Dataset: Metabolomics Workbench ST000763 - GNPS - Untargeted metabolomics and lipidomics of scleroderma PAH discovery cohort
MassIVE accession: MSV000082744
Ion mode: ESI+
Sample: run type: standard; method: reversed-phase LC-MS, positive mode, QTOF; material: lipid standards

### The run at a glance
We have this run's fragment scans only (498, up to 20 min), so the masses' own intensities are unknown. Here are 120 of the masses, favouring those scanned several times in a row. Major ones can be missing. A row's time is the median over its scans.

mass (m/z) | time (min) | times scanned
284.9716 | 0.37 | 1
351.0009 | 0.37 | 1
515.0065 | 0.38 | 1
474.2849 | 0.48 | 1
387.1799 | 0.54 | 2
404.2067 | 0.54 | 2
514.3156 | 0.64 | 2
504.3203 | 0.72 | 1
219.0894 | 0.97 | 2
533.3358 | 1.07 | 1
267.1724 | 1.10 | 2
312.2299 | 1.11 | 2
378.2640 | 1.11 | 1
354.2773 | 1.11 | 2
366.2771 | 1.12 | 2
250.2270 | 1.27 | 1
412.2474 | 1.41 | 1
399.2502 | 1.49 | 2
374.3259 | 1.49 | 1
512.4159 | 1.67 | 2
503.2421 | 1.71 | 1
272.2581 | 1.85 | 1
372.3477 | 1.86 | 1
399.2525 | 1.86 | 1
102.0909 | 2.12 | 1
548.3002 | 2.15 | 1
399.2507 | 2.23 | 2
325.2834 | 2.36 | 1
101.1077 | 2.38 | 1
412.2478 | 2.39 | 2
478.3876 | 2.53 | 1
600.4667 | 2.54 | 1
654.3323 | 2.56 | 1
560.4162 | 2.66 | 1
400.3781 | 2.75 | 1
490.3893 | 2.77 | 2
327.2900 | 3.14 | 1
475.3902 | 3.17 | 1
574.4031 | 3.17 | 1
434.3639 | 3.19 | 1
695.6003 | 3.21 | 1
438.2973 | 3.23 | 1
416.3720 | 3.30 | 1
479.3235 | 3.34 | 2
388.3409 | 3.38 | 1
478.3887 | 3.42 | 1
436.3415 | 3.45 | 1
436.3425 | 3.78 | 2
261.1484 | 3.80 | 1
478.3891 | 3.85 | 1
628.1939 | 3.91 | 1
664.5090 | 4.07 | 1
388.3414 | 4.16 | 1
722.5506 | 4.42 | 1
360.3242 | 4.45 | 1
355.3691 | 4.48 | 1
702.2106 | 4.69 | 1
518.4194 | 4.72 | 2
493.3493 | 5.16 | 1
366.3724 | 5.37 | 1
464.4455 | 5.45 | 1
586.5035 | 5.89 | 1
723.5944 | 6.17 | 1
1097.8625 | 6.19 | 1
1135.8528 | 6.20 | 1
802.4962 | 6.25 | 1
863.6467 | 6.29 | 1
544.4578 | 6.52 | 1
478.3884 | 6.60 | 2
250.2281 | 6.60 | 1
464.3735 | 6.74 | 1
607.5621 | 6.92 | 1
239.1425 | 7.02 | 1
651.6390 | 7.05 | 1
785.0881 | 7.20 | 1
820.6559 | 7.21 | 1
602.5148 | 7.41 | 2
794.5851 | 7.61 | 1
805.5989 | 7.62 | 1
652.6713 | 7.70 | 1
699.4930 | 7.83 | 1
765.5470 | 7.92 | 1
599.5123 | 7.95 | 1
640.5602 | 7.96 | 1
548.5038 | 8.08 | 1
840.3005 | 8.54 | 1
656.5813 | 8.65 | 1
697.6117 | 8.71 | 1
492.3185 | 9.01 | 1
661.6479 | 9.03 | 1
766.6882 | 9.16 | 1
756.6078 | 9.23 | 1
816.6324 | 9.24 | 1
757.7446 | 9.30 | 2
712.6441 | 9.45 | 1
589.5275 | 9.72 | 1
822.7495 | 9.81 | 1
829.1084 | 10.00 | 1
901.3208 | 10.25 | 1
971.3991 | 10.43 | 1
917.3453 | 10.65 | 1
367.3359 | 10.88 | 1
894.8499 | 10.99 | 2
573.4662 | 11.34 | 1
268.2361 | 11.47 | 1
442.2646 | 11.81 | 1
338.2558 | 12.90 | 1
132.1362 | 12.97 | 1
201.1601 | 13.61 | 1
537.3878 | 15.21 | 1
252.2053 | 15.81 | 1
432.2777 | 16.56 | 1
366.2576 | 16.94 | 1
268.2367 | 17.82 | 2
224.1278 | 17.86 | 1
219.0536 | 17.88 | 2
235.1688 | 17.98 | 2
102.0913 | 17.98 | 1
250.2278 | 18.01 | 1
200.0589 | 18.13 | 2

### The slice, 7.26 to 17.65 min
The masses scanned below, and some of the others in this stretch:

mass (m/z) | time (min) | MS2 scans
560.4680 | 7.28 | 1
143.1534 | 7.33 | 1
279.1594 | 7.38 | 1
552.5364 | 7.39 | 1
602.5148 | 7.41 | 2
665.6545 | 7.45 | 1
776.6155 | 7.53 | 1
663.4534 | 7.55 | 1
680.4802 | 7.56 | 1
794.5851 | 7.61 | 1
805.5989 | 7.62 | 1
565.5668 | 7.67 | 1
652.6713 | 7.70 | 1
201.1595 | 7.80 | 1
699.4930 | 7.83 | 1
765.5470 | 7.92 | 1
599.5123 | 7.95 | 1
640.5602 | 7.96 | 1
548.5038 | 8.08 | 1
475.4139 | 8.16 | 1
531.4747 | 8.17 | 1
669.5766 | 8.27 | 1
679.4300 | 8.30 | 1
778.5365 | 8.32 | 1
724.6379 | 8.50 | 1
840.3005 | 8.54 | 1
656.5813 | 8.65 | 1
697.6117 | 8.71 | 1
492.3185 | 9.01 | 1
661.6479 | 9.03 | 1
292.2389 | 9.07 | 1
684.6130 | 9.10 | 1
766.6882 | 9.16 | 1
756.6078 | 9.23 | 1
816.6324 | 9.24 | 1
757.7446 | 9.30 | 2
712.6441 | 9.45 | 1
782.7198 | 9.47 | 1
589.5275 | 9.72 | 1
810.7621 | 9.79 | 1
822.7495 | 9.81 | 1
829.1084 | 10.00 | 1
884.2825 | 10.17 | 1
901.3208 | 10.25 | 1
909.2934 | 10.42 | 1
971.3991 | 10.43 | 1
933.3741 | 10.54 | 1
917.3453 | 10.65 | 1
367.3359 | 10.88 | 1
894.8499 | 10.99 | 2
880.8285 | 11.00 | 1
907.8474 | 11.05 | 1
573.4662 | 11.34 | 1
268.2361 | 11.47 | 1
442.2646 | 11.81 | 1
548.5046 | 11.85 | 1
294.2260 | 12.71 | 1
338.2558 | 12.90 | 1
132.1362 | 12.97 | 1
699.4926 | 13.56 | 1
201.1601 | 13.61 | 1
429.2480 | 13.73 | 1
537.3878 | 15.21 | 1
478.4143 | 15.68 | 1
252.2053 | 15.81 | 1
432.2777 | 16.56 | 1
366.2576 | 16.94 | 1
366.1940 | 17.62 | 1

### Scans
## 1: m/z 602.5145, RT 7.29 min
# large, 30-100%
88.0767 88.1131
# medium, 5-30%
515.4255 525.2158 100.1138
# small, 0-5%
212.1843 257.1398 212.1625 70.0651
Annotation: By mass alone: 88.1131 C5H14N+, 88.0767 C4H10NO+.

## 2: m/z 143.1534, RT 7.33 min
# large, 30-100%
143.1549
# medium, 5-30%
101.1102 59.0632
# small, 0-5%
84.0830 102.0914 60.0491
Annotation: Ion formula probably C8H19N2+. This spectrum alone may not be enough to confirm it.

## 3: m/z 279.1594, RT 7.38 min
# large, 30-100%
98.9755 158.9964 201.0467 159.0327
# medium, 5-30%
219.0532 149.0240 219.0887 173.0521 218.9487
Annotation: Reads as calcium adduct ion (CaC10H27N2O4+).

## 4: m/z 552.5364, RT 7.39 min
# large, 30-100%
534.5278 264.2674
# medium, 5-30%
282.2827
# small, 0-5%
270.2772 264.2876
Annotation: Likely the lipid Cer 35:1;O2 (C35H69NO3, [M+H]+).
Peaks: 264.2674: C18H34N+ | 534.5278: C35H68NO2+

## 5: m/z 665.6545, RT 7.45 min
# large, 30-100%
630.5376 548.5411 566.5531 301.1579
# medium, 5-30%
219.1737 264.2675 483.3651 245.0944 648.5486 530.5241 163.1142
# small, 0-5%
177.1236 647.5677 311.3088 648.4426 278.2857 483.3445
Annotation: Ion formula probably C42H85N2O3+.

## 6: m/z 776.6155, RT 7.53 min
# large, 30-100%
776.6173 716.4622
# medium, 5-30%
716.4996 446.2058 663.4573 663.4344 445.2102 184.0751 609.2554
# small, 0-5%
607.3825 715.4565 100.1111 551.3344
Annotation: Composition C43H87NO8P+; not identified further. This scan alone may not settle the call.

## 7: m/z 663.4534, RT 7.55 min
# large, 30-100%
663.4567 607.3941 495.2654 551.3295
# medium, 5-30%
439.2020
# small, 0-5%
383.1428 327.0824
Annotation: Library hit: Tris(2,4-di-tert-butylphenyl)phosphate; C42H63O4P; [M+H]+; CC(C)(C)c1ccc(OP(=O)(Oc2ccc(C(C)(C)C)cc2C(C)(C)C)Oc2ccc(C(C)(C)C)cc2C(C)(C)C)c(C(C)(C)C)c1.
Peaks: 383.1428: C22H24O4P+ | 439.2020: C26H32O4P+ | 495.2654: C30H40O4P+ | 551.3295: C34H48O4P+ | 607.3941: C38H56O4P+ | 663.4567: C42H64O4P+ (precursor)

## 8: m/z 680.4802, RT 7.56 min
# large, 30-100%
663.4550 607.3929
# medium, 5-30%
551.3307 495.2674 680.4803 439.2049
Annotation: Appears at about the same time as scan 7, and together they fit one molecule, C42H63O4P, as [M+H]+ there and [M+NH4]+ here. Likely Tris(2,4-di-tert-butylphenyl)phosphate, CC(C)(C)c1ccc(OP(=O)(Oc2ccc(C(C)(C)C)cc2C(C)(C)C)Oc2ccc(C(C)(C)C)cc2C(C)(C)C)c(C(C)(C)C)c1 (C42H63O4P, [M+NH4]+). Class: Organic phosphoric acids and derivatives.
Peaks: 439.2049: C26H32O4P+ | 495.2674: C30H40O4P+ | 551.3307: C34H48O4P+ | 607.3929: C38H56O4P+ | 663.4550: C42H64O4P+ | 680.4803: C42H67NO4P+ (precursor)
Chance of each structure for C42H63O4P [M+NH4]+: Tris(2,4-di-tert-butylphenyl)phosphate, CC(C)(C)c1ccc(OP(=O)(Oc2ccc(C(C)(C)C)cc2C(C)(C)C)Oc2ccc(C(C)(C)C)cc2C(C)(C)C)c(C(C)(C)C)c1 73% | tris(3,5-ditert-butylphenyl) phosphate, CC(C)(C)c1cc(OP(=O)(Oc2cc(C(C)(C)C)cc(C(C)(C)C)c2)Oc2cc(C(C)(C)C)cc(C(C)(C)C)c2)cc(C(C)(C)C)c1 4% | none of these 23%

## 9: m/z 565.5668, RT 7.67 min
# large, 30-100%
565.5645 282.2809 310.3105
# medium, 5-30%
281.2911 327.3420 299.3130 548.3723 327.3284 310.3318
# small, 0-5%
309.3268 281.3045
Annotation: Ion formula probably C36H73N2O2+. This spectrum alone may not be enough to confirm it.
Peaks: 282.2809: C18H36NO+ | 309.3268: C20H41N2+ | 310.3105: C20H40NO+ | 327.3284: C21H43O2+ | 565.5645: C36H73N2O2+ (precursor)
Chance of each structure for C36H72N2O2 [M+H]+: N-[2-(hexadecanoylamino)ethyl]octadecanamide, CCCCCCCCCCCCCCCCCC(=O)NCCNC(=O)CCCCCCCCCCCCCCC 11% | CCCCCCCCCCCCCCCC(=O)NCCN(CC)C(=O)CCCCCCCCCCCCCCC (in silico) 5% | none of these 84%

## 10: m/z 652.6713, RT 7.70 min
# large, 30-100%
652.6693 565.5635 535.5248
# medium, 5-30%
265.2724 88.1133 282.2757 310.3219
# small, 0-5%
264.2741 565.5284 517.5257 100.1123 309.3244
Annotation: By mass alone: 100.1123 C6H14N+, 88.1133 C5H14N+.

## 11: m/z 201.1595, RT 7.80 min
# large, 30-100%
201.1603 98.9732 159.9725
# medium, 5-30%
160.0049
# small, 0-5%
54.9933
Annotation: Ion formula probably C10H21N2O2+. Some main peaks are unassigned, so the spectrum may be mixed.

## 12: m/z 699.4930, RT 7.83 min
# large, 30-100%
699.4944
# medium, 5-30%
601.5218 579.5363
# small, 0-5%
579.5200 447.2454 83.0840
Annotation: C37H73NaO8P+; most likely C37H73O8P as [M+Na]+. No structure assigned. Class: Glycerophospholipids. This scan alone may not settle the call.
Peaks: 579.5363: C35H72NaO4+ | 601.5218: C37H70NaO4+ | 699.4944: C37H73NaO8P+ (precursor)

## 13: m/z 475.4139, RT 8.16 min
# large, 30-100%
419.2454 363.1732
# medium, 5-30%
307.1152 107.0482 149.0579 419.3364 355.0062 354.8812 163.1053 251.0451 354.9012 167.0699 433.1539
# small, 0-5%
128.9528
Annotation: Composition C31H55O3+; not identified further. This scan alone may not settle the call. Some main peaks are unassigned, so the spectrum may be mixed.

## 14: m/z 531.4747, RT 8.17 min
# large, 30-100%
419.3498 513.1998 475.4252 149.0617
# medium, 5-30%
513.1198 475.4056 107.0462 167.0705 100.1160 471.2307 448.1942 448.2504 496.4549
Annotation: Ion formula probably C35H63O3+. This scan alone may not settle the call.

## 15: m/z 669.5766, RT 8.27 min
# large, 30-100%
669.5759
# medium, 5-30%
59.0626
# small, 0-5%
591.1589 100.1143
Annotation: Ion formula probably C39H77N2O6+. This ion alone may not settle the call.

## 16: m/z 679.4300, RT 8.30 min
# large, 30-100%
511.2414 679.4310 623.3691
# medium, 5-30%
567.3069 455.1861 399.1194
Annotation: Candidate ion formulas, none certain: C38H60N2NaO7+ 0.09. Losses from the precursor: C4H8 to 623.3691.

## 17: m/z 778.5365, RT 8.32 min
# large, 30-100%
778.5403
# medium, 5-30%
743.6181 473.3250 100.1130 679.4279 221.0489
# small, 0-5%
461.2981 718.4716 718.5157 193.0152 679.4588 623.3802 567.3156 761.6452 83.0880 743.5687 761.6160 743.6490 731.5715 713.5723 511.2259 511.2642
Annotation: Losses from the precursor: C2H4O2 to 718.5157. By mass alone: 100.1130 C6H14N+.

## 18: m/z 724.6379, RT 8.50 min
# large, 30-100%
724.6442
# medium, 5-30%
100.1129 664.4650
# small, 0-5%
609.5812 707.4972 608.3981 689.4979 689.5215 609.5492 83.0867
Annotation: By mass alone: 100.1129 C6H14N+, 83.0867 C6H11+.

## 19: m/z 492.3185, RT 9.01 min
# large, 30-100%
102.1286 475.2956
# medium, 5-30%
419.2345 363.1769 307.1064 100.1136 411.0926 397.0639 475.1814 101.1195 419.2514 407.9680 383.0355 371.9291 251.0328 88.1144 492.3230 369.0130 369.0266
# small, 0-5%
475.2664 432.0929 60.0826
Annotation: Candidate ion formulas, none certain: C30H42N3O3+ 0.20. Losses from the precursor: NH3 to 475.2956. By mass alone: 102.1286 C6H16N+.

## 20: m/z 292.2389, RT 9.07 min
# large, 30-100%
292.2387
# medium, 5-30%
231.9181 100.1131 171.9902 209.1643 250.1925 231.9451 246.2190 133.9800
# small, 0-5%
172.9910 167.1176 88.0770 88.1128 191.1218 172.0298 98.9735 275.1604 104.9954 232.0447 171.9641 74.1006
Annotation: Losses from the precursor: C3H6 to 250.1925. By mass alone: 100.1131 C6H14N+, 88.1128 C5H14N+, 88.0770 C4H10NO+.

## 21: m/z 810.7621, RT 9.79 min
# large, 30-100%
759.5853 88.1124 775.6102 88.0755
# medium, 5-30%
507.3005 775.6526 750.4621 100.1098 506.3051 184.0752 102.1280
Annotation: By mass alone: 102.1280 C6H16N+, 88.1124 C5H14N+, 88.0755 C4H10NO+.

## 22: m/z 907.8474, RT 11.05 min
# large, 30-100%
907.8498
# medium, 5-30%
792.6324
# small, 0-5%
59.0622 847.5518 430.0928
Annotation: Composition C57H112NO6+; not identified further. The selected precursor is its M+1 isotope peak.

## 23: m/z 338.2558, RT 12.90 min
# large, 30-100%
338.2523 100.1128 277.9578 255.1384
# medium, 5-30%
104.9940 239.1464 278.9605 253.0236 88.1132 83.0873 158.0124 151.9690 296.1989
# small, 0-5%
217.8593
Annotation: By mass alone: 100.1128 C6H14N+, 88.1132 C5H14N+.

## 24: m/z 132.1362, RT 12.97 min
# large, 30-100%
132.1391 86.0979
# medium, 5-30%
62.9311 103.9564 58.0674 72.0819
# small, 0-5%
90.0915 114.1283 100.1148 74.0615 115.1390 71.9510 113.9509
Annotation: By mass alone: 72.0819 C4H10N+.

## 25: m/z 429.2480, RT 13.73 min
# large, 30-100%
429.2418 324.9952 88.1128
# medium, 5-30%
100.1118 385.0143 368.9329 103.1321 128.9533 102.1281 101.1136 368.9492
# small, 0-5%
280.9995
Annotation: By mass alone: 102.1281 C6H16N+, 100.1118 C6H14N+, 88.1128 C5H14N+.

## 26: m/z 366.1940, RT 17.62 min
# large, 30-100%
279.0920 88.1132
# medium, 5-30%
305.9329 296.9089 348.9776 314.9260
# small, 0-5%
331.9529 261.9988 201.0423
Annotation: Candidate ion formulas, none certain: C16H32NO6S+ 0.28. By mass alone: 88.1132 C5H14N+.

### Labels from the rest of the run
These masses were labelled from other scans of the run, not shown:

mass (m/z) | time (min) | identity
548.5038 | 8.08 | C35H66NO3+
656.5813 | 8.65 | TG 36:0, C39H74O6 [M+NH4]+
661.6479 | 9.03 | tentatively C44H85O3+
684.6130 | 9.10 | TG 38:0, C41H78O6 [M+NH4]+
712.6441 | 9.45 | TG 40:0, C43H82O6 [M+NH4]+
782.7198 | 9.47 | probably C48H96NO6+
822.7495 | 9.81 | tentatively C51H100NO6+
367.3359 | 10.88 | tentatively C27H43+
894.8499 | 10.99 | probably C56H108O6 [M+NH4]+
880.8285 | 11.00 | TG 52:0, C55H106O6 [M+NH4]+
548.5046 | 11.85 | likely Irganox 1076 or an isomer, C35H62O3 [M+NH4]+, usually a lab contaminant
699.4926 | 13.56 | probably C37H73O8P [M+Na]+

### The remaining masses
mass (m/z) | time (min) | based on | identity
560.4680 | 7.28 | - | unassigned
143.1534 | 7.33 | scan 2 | tentatively C8H19N2+
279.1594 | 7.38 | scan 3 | probably a calcium adduct ion
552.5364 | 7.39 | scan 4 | likely Cer 35:1;O2, C35H69NO3 [M+H]+
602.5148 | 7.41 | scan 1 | unassigned
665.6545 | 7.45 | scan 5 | tentatively C42H85N2O3+
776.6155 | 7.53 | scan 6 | probably C43H87NO8P+
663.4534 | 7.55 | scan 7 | putatively Tris(2,4-di-tert-butylphenyl)phosphate, C42H63O4P [M+H]+, usually a lab contaminant
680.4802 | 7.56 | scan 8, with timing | probably [M+NH4]+ of the molecule that gives 663.4534 (putatively Tris(2,4-di-tert-butylphenyl)phosphate), usually a lab contaminant
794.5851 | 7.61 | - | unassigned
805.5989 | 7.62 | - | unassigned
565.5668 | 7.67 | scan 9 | tentatively C36H73N2O2+
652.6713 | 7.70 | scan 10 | unassigned
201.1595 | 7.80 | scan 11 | tentatively C10H21N2O2+ (the spectrum may be mixed)
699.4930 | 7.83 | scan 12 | probably C37H73O8P [M+Na]+
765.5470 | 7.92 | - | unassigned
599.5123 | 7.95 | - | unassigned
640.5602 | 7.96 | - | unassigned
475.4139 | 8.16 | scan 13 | probably C31H55O3+ (the spectrum may be mixed)
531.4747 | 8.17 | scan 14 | tentatively C35H63O3+
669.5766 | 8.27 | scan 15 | tentatively C39H77N2O6+
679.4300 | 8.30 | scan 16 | unassigned
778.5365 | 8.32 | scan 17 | unassigned
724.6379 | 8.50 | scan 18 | unassigned
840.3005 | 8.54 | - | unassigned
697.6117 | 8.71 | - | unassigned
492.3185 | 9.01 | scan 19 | unassigned
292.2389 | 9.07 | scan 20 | unassigned
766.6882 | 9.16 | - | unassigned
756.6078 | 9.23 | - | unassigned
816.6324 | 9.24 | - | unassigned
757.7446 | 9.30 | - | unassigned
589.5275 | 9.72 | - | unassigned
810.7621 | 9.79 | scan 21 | unassigned
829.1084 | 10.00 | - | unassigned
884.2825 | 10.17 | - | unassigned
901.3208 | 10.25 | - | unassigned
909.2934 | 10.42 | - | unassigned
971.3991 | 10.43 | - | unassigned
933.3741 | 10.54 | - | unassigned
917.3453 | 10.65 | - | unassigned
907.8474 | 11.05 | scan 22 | perhaps an isotope peak of C57H112NO6+
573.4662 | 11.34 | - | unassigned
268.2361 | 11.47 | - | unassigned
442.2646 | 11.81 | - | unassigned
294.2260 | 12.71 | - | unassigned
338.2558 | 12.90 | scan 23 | unassigned
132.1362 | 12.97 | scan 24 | unassigned
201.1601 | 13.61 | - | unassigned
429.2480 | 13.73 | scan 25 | unassigned
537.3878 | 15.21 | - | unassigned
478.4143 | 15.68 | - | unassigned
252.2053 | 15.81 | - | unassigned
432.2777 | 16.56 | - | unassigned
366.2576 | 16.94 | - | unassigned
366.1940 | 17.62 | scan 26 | unassigned

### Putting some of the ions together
- At 7.55 min, 2 masses probably come from one molecule, putatively Tris(2,4-di-tert-butylphenyl)phosphate (C42H63O4P), usually a lab contaminant: 663.4534 [M+H]+ and 680.4802 [M+NH4]+.